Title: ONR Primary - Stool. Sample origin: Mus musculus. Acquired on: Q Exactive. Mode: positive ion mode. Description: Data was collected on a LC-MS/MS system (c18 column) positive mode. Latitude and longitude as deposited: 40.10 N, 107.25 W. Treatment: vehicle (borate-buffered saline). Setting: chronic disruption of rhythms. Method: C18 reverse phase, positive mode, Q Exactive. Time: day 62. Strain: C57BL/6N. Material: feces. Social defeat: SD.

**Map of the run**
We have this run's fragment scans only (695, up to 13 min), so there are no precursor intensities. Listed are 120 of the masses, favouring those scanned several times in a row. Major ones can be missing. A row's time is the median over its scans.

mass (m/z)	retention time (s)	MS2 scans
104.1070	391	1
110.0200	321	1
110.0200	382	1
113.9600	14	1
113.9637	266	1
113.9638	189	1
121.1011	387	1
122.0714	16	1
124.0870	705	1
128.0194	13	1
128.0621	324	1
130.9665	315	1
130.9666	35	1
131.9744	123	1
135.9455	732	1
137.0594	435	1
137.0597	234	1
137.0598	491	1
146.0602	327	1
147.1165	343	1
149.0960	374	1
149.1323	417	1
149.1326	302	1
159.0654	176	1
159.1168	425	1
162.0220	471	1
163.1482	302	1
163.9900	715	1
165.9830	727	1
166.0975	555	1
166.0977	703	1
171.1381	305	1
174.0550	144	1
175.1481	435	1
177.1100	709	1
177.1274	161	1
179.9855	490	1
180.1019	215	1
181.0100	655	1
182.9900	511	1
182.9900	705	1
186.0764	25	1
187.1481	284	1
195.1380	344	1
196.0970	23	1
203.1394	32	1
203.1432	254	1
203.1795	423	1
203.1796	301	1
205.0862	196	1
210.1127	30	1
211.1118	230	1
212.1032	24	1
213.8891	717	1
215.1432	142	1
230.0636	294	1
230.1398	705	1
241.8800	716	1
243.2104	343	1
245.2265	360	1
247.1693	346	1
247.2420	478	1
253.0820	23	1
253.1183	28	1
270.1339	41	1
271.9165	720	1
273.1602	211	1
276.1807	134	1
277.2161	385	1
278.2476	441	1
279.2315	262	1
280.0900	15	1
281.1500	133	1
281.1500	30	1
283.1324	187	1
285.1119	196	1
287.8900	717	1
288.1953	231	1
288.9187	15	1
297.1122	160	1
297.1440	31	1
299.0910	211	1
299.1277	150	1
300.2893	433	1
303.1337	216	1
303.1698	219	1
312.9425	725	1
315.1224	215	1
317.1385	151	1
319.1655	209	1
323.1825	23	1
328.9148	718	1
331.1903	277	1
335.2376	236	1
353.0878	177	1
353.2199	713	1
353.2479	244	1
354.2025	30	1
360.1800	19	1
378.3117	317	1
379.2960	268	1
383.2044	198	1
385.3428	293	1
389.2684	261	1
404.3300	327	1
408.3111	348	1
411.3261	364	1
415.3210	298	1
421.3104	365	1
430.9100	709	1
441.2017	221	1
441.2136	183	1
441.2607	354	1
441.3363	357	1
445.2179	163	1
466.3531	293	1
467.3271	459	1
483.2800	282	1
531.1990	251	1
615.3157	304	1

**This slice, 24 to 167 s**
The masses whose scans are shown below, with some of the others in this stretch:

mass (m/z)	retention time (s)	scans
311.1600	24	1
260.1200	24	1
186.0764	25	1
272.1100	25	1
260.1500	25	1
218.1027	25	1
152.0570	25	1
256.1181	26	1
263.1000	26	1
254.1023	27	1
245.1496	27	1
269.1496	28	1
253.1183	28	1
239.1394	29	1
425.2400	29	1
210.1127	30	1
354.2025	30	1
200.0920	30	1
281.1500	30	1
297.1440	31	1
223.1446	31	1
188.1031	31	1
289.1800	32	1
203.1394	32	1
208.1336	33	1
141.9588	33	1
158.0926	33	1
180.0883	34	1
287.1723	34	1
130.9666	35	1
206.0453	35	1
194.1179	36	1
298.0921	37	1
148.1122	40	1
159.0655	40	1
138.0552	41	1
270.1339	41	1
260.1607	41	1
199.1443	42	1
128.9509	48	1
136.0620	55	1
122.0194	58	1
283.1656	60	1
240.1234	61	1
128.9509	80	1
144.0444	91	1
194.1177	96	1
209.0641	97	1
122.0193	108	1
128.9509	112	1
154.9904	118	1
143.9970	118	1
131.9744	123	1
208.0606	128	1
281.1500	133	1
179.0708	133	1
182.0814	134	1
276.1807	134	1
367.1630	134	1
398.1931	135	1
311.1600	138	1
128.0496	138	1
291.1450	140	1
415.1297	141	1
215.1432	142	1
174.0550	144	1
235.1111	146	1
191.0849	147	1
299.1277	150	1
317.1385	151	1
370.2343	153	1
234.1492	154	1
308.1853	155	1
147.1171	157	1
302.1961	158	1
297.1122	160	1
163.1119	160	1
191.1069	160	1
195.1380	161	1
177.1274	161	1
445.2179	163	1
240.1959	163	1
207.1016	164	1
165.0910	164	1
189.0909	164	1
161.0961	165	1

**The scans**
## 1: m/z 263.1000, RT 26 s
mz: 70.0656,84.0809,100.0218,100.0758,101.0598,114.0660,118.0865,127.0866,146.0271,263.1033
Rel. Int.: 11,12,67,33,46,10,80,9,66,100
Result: By mass alone: 127.0866 C6H11N2O+, 118.0865 C5H12NO2+, 114.0660 C4H8N3O+, 101.0598 C5H9O2+, 100.0758 C5H10NO+, 84.0809 C5H10N+, 70.0656 C4H8N+. No confident formula. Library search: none.

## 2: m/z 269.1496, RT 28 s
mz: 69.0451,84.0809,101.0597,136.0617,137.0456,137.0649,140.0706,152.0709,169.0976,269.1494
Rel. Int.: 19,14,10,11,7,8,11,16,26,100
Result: Best ion formula, uncertain: C13H21N2O4+. Another ion of the same compound would help confirm this. Estimated probability 0.70.
Peak assignments: 269.1494 C13H21N2O4+ (precursor) | 169.0976 C8H13N2O2+ | 152.0709 C8H10NO2+ | 140.0706 C7H10NO2+ | 101.0597 C5H9O2+ | 84.0809 C5H10N+ | 69.0451 C3H5N2+

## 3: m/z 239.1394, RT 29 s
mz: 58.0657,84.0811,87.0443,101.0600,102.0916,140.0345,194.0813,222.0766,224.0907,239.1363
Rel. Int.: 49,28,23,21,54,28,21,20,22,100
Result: Losses from the precursor: C2H7N to 194.0813. By mass alone: 140.0345 C6H6NO3+, 102.0916 C5H12NO+, 101.0600 C5H9O2+, 87.0443 C4H7O2+, 84.0811 C5H10N+, 58.0657 C3H8N+. Ranked ion formulas (unconfirmed): C12H19N2O3+, score 0.31. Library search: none.

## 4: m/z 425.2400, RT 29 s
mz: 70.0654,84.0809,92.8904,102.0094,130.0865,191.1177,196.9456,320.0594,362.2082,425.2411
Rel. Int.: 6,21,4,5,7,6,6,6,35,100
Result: The ion is C20H33N4O6+. Estimated probability 0.90. Likely class: Carboxylic acids and derivatives. A better scan would help confirm this.
Peak assignments: 425.2411 C20H33N4O6+ (precursor) | 362.2082 C19H28N3O4+ | 191.1177 C11H15N2O+ | 130.0865 C6H12NO2+ | 84.0809 C5H10N+ | 70.0654 C4H8N+

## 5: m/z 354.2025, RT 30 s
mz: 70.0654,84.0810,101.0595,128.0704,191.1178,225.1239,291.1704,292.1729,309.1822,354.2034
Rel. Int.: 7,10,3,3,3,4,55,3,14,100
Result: Best ion formula, uncertain: C17H28N3O5+. Estimated probability 0.64.
Peak assignments: 354.2034 C17H28N3O5+ (precursor) | 309.1822 C16H25N2O4+ | 291.1704 C16H23N2O3+ | 225.1239 C11H17N2O3+ | 191.1178 C11H15N2O+ | 128.0704 C6H10NO2+ | 101.0595 C5H9O2+ | 84.0810 C5H10N+ | 70.0654 C4H8N+

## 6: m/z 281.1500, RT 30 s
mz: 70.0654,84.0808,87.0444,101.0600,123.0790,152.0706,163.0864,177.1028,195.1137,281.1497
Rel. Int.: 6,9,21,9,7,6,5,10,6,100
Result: The ion is C14H21N2O4+. A better scan would help confirm this. Estimated probability 0.91.
Peak assignments: 281.1497 C14H21N2O4+ (precursor) | 195.1137 C10H15N2O2+ | 177.1028 C10H13N2O+ | 163.0864 C9H11N2O+ | 152.0706 C8H10NO2+ | 101.0600 C5H9O2+ | 87.0444 C4H7O2+ | 84.0808 C5H10N+ | 70.0654 C4H8N+

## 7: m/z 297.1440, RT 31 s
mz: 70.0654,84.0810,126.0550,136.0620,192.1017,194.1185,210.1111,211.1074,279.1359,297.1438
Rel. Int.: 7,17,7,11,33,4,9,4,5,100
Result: Best ion formula, uncertain: C14H21N2O5+. Estimated probability 0.85. Likely class: Carboxylic acids and derivatives. A better scan would help confirm this.
Peak assignments: 297.1438 C14H21N2O5+ (precursor) | 211.1074 C10H15N2O3+ | 194.1185 C11H16NO2+ | 192.1017 C11H14NO2+ | 126.0550 C6H8NO2+ | 84.0810 C5H10N+ | 70.0654 C4H8N+

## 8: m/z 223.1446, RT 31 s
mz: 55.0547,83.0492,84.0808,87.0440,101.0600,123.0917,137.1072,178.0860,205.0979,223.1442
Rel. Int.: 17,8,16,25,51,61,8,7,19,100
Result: Best ion formula, uncertain: C12H19N2O2+. A better scan would help confirm this. Estimated probability 0.80.
Peak assignments: 223.1442 C12H19N2O2+ (precursor) | 178.0860 C10H12NO2+ | 137.1072 C8H13N2+ | 123.0917 C7H11N2+ | 101.0600 C5H9O2+ | 87.0440 C4H7O2+ | 84.0808 C5H10N+ | 83.0492 C5H7O+ | 55.0547 C4H7+

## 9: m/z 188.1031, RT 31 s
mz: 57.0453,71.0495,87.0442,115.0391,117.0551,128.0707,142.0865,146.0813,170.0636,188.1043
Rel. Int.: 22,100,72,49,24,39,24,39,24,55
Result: C7H14N3O3+; most likely C7H13N3O3 as [M+H]+. No structure assigned. Estimated probability 0.82.
Peak assignments: 188.1043 C7H14N3O3+ (precursor) | 146.0813 C6H12NO3+ | 128.0707 C6H10NO2+ | 117.0551 C5H9O3+ | 115.0391 C5H7O3+ | 87.0442 C4H7O2+ | 71.0495 C4H7O+ | 57.0453 C2H5N2+

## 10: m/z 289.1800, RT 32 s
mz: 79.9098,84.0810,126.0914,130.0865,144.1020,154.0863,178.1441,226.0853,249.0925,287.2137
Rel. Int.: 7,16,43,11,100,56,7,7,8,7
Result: By mass alone: 126.0914 C7H12NO+, 84.0810 C5H10N+. No confident formula. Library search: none.

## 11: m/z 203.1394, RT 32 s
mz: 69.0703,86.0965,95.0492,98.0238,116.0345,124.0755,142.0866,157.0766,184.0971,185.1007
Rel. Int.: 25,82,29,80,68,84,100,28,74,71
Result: C9H19N2O3+; most likely C9H18N2O3 as [M+H]+. No structure assigned. A better scan would help confirm this. Estimated probability 0.73.
Peak assignments: 142.0866 C7H12NO2+ | 124.0755 C7H10NO+ | 116.0345 C4H6NO3+ | 98.0238 C4H4NO2+ | 95.0492 C6H7O+ | 86.0965 C5H12N+ | 69.0703 C5H9+
Possible structures for C9H18N2O3 [M+H]+ (probability): H-Beta-Ala-Leu-OH, CC(C)CC(NC(=O)CCN)C(=O)O: 5% | Ala-Leu, CC(C)CC(NC(=O)C(C)N)C(=O)O: 4% | 2-(3-aminopropanoylamino)-3-methylpentanoic acid, CCC(C)C(NC(=O)CCN)C(=O)O: 4% | Ala-Ile, CCC(C)C(NC(=O)C(C)N)C(=O)O: 3% | none of these: 84%

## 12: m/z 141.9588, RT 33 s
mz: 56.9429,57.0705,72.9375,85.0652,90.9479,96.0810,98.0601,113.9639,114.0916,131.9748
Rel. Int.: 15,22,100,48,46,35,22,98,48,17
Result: Likely iron adduct ion: FeC3H4NO2+. Estimated probability 0.90.

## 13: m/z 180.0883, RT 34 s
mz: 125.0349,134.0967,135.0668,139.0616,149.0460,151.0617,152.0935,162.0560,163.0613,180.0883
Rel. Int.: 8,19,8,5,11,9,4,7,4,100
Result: The ion is C7H10N5O+. Estimated probability 0.96.
Peak assignments: 180.0883 C7H10N5O+ (precursor) | 163.0613 C7H7N4O+ | 152.0935 C6H10N5+ | 151.0617 C6H7N4O+ | 149.0460 C6H5N4O+ | 139.0616 C5H7N4O+ | 135.0668 C6H7N4+

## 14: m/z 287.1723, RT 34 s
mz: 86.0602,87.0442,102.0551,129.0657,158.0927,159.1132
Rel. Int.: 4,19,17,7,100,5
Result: By mass alone: 159.1132 C7H15N2O2+, 158.0927 C6H12N3O2+, 129.0657 C5H9N2O2+, 102.0551 C4H8NO2+, 87.0442 C4H7O2+. Ranked ion formulas (unconfirmed): C12H23N4O4+, score 0.11. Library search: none.

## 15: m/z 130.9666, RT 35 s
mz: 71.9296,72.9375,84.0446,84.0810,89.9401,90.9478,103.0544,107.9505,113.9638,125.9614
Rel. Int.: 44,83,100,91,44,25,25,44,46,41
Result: Reads as inorganic or metal-containing ion. Estimated probability 0.80.

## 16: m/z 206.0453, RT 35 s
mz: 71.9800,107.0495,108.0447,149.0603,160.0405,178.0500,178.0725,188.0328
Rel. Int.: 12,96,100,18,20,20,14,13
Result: Best ion formula, uncertain: C10H8NO4+. Estimated probability 0.88.
Peak assignments: 178.0500 C9H8NO3+ | 160.0405 C9H6NO2+ | 108.0447 C6H6NO+ | 107.0495 C7H7O+
Possible structures for C10H7NO4 [M+H]+ (probability): xanthurenic acid, O=C(O)c1cc(O)c2cccc(O)c2n1: 43% | none of these: 57%

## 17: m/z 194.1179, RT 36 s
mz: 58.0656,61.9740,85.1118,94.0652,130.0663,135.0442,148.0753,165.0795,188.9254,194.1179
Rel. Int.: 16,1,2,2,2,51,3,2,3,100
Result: [M]+ of C11H16NO2; best candidate, uncertain: (4-carboxyphenyl)methyl-trimethylazanium, C[N+](C)(C)Cc1ccc(C(=O)O)cc1. Estimated probability 0.56.
Peak assignments: 194.1179 C11H16NO2+ (precursor) | 148.0753 C9H10NO+ | 135.0442 C8H7O2+ | 94.0652 C6H8N+ | 58.0656 C3H8N+
Possible structures for C11H16NO2 [M]+ (probability): (4-carboxyphenyl)methyl-trimethylazanium, C[N+](C)(C)Cc1ccc(C(=O)O)cc1: 56% | (3-carboxyphenyl)methyl-trimethylazanium, C[N+](C)(C)Cc1cccc(C(=O)O)c1: 6% | none of these: 38%

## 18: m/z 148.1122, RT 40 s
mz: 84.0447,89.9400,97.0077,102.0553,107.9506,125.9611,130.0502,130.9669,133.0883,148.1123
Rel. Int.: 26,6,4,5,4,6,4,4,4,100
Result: Best ion formula, uncertain: C10H14N+. May be an in-source fragment.

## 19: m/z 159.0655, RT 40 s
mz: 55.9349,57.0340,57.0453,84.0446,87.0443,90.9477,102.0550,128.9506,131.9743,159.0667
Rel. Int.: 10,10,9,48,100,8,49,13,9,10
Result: Best ion formula, uncertain: C7H11O4+. This spectrum alone may not be enough to confirm it. Some main peaks are unassigned, so the spectrum may be mixed.

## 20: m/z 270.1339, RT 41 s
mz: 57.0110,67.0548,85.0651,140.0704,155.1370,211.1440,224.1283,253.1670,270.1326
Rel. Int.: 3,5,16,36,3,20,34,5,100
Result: Best ion formula, uncertain: C13H20NO5+. Estimated probability 0.82.
Peak assignments: 270.1326 C13H20NO5+ (precursor) | 224.1283 C12H18NO3+ | 140.0704 C7H10NO2+ | 85.0651 C5H9O+ | 67.0548 C5H7+

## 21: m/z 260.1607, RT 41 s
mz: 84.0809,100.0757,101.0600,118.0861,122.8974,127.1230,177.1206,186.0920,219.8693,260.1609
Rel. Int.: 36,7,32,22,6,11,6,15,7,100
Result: C11H22N3O4+; most likely C11H21N3O4 as [M+H]+. No structure assigned. Estimated probability 0.71.
Peak assignments: 260.1609 C11H22N3O4+ (precursor) | 127.1230 C7H15N2+ | 118.0861 C5H12NO2+ | 101.0600 C5H9O2+ | 100.0757 C5H10NO+ | 84.0809 C5H10N+

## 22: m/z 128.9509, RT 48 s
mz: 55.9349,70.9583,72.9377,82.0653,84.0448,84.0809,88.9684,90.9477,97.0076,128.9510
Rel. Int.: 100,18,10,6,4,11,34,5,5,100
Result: Reads as inorganic or metal-containing ion. Estimated probability 0.80.

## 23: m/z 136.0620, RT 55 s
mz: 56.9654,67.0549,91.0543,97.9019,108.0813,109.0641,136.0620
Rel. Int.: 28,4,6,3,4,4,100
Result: The ion is C5H6N5+.

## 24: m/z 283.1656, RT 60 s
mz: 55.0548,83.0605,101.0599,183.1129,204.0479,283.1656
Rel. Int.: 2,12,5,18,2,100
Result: Best ion formula, uncertain: C14H23N2O4+. Estimated probability 0.62.
Peak assignments: 283.1656 C14H23N2O4+ (precursor) | 183.1129 C9H15N2O2+ | 101.0599 C5H9O2+ | 83.0605 C4H7N2+ | 55.0548 C4H7+
Possible structures for C14H23N2O4 [M]+ (probability): Cc1n(CCCCC(=O)O)cc[n+]1CCCCC(=O)O (in silico): 16% | none of these: 84%

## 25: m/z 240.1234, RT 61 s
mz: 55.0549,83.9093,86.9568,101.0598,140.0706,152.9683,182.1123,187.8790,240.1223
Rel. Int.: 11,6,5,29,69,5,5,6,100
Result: Best ion formula, uncertain: C12H18NO4+. Estimated probability 0.58.
Peak assignments: 240.1223 C12H18NO4+ (precursor) | 140.0706 C7H10NO2+ | 101.0598 C5H9O2+ | 55.0549 C4H7+

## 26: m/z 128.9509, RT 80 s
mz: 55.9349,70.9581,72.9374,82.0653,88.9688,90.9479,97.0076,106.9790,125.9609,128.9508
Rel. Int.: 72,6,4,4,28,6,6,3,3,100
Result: Reads as inorganic or metal-containing ion. Estimated probability 0.80.

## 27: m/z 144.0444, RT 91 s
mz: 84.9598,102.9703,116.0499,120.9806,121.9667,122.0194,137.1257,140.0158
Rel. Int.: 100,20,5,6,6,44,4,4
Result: Best ion formula, uncertain: C9H6NO+. A better scan would help confirm this. Some main peaks are unassigned, so the spectrum may be mixed.

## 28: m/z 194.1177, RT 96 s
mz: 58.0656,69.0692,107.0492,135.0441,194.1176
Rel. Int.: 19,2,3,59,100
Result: [M]+ of C11H16NO2; best candidate, uncertain: (4-carboxyphenyl)methyl-trimethylazanium, C[N+](C)(C)Cc1ccc(C(=O)O)cc1. Estimated probability 0.58.
Peak assignments: 194.1176 C11H16NO2+ (precursor) | 135.0441 C8H7O2+ | 107.0492 C7H7O+ | 58.0656 C3H8N+
Possible structures for C11H16NO2 [M]+ (probability): (4-carboxyphenyl)methyl-trimethylazanium, C[N+](C)(C)Cc1ccc(C(=O)O)cc1: 58% | (3-carboxyphenyl)methyl-trimethylazanium, C[N+](C)(C)Cc1cccc(C(=O)O)c1: 6% | none of these: 36%

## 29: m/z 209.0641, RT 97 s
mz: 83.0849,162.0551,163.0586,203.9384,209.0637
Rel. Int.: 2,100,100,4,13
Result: The ion is C10H10NO4+. What was isolated is the M+1 isotope of that ion. Estimated probability 0.94.

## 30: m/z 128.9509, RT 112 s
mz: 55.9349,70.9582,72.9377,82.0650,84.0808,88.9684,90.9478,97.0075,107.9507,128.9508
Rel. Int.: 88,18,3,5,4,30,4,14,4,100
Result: Reads as inorganic or metal-containing ion. Estimated probability 0.80.

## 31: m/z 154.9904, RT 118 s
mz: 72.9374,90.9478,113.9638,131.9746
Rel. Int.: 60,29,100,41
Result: Reads as inorganic or metal-containing ion. Estimated probability 0.80.

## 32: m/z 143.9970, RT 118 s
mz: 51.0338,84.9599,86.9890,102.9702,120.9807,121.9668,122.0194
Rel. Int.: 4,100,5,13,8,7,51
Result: Reads as inorganic or metal-containing ion. Estimated probability 0.80.

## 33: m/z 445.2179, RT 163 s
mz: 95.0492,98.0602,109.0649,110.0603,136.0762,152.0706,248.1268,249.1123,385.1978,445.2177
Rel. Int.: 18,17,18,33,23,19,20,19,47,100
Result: Losses from the precursor: C2H4O2 to 385.1978. Ranked ion formulas (unconfirmed): C20H33N2O9+, score 0.89. If right, neutral C20H32N2O9, [M+H]+. If C20H33N2O9+: peaks explained: 385.1978 C18H29N2O7+, 249.1123 C14H17O4+, 152.0706 C8H10NO2+, 136.0762 C8H10NO+, 110.0603 C6H8NO+, 109.0649 C7H9O+, 98.0602 C5H8NO+, 95.0492 C6H7O+. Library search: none.

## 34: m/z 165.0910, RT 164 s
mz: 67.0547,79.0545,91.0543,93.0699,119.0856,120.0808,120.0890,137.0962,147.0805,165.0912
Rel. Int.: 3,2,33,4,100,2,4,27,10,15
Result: The ion is C10H13O2+. Estimated probability 1.00.
Peak assignments: 165.0912 C10H13O2+ (precursor) | 147.0805 C10H11O+ | 137.0962 C9H13O+ | 119.0856 C9H11+ | 93.0699 C7H9+ | 91.0543 C7H7+

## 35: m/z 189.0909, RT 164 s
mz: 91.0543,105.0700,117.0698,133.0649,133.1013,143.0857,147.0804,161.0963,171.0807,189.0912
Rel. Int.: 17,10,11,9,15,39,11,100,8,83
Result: The ion is C12H13O2+. Estimated probability 1.00.
Peak assignments: 189.0912 C12H13O2+ (precursor) | 171.0807 C12H11O+ | 161.0963 C11H13O+ | 147.0804 C10H11O+ | 143.0857 C11H11+ | 133.1013 C10H13+ | 133.0649 C9H9O+ | 117.0698 C9H9+ | 105.0700 C8H9+ | 91.0543 C7H7+

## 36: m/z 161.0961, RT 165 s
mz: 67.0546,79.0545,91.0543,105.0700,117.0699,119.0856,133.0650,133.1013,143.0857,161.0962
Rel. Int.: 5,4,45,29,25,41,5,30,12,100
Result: The ion is C11H13O+. Estimated probability 1.00.
Peak assignments: 161.0962 C11H13O+ (precursor) | 143.0857 C11H11+ | 133.1013 C10H13+ | 133.0650 C9H9O+ | 119.0856 C9H11+ | 117.0699 C9H9+ | 105.0700 C8H9+ | 91.0543 C7H7+ | 79.0545 C6H7+ | 67.0546 C5H7+

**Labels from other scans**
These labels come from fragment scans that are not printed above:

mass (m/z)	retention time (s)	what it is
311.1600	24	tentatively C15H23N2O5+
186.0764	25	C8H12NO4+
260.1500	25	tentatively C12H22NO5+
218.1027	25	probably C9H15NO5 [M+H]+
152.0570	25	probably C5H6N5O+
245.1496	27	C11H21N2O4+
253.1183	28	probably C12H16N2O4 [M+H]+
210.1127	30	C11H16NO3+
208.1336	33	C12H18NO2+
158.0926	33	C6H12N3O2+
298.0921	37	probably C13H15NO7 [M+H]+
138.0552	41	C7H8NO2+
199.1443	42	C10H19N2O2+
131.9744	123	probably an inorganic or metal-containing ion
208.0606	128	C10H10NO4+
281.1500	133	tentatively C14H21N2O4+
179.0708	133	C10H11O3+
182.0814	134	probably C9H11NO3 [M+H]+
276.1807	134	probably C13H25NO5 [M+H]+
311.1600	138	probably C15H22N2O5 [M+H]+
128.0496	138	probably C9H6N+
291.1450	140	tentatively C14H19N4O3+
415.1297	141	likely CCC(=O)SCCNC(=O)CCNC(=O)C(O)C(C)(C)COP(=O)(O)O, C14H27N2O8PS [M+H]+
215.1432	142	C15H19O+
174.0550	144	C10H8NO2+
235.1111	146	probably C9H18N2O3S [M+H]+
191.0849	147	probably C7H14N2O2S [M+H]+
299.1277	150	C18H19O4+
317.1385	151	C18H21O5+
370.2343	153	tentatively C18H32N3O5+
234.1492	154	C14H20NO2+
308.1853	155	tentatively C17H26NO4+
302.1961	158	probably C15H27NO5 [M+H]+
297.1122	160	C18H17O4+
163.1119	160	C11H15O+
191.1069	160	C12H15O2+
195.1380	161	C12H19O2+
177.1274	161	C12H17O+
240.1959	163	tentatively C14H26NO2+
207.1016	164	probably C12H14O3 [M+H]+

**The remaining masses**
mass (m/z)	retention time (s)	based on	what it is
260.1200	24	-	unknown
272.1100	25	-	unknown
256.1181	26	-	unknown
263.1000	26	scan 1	unknown
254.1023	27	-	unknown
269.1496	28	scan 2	tentatively C13H21N2O4+
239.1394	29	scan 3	unknown
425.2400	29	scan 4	probably C20H33N4O6+
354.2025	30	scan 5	tentatively C17H28N3O5+
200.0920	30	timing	probably [M+H-H2O]+ of the molecule that gives 218.1027 (C9H15NO5)
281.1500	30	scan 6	probably C14H21N2O4+
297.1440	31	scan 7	tentatively C14H21N2O5+
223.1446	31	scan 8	tentatively C12H19N2O2+
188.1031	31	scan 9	probably C7H13N3O3 [M+H]+
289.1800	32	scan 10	unknown
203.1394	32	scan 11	probably C9H18N2O3 [M+H]+
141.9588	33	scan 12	probably an iron adduct ion
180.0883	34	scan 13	C7H10N5O+
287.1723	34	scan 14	unknown
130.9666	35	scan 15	probably an inorganic or metal-containing ion
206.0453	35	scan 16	tentatively C10H8NO4+
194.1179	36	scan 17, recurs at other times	tentatively (4-carboxyphenyl)methyl-trimethylazanium, C11H16NO2 [M]+, usually a lab contaminant (perhaps background, or a peak's tail)
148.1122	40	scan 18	tentatively C10H14N+
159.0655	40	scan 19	tentatively C7H11O4+ (the spectrum may be mixed)
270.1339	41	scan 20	tentatively C13H20NO5+
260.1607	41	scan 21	probably C11H21N3O4 [M+H]+
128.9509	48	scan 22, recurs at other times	probably an inorganic or metal-containing ion (perhaps background, or a peak's tail)
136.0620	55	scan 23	probably C5H6N5+
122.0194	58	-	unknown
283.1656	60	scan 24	tentatively C14H23N2O4+
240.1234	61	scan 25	tentatively C12H18NO4+
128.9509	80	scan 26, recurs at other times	probably an inorganic or metal-containing ion (perhaps background, or a peak's tail)
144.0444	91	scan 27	tentatively C9H6NO+ (the spectrum may be mixed)
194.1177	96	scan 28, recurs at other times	tentatively (4-carboxyphenyl)methyl-trimethylazanium, C11H16NO2 [M]+, usually a lab contaminant (perhaps background, or a peak's tail)
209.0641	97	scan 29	perhaps an isotope peak of C10H10NO4+
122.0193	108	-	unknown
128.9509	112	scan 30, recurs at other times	probably an inorganic or metal-containing ion (perhaps background, or a peak's tail)
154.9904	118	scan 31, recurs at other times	probably an inorganic or metal-containing ion (perhaps background, or a peak's tail)
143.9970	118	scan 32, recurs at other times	probably an inorganic or metal-containing ion (perhaps background, or a peak's tail)
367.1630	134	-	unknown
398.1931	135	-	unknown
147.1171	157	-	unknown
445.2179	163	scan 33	unknown
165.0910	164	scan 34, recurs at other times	C10H13O2+ (perhaps background, or a peak's tail)
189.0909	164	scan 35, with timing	probably [M+H-H2O]+ of the molecule that gives 207.1016 (C12H14O3)
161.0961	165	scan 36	C11H13O+

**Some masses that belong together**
- At 25 s, 2 masses probably come from one molecule, C9H15NO5: 218.1027 [M+H]+ and 200.0920 [M+H-H2O]+.
- At 164 s, 2 masses probably come from one molecule, C12H14O3: 207.1016 [M+H]+ and 189.0909 [M+H-H2O]+.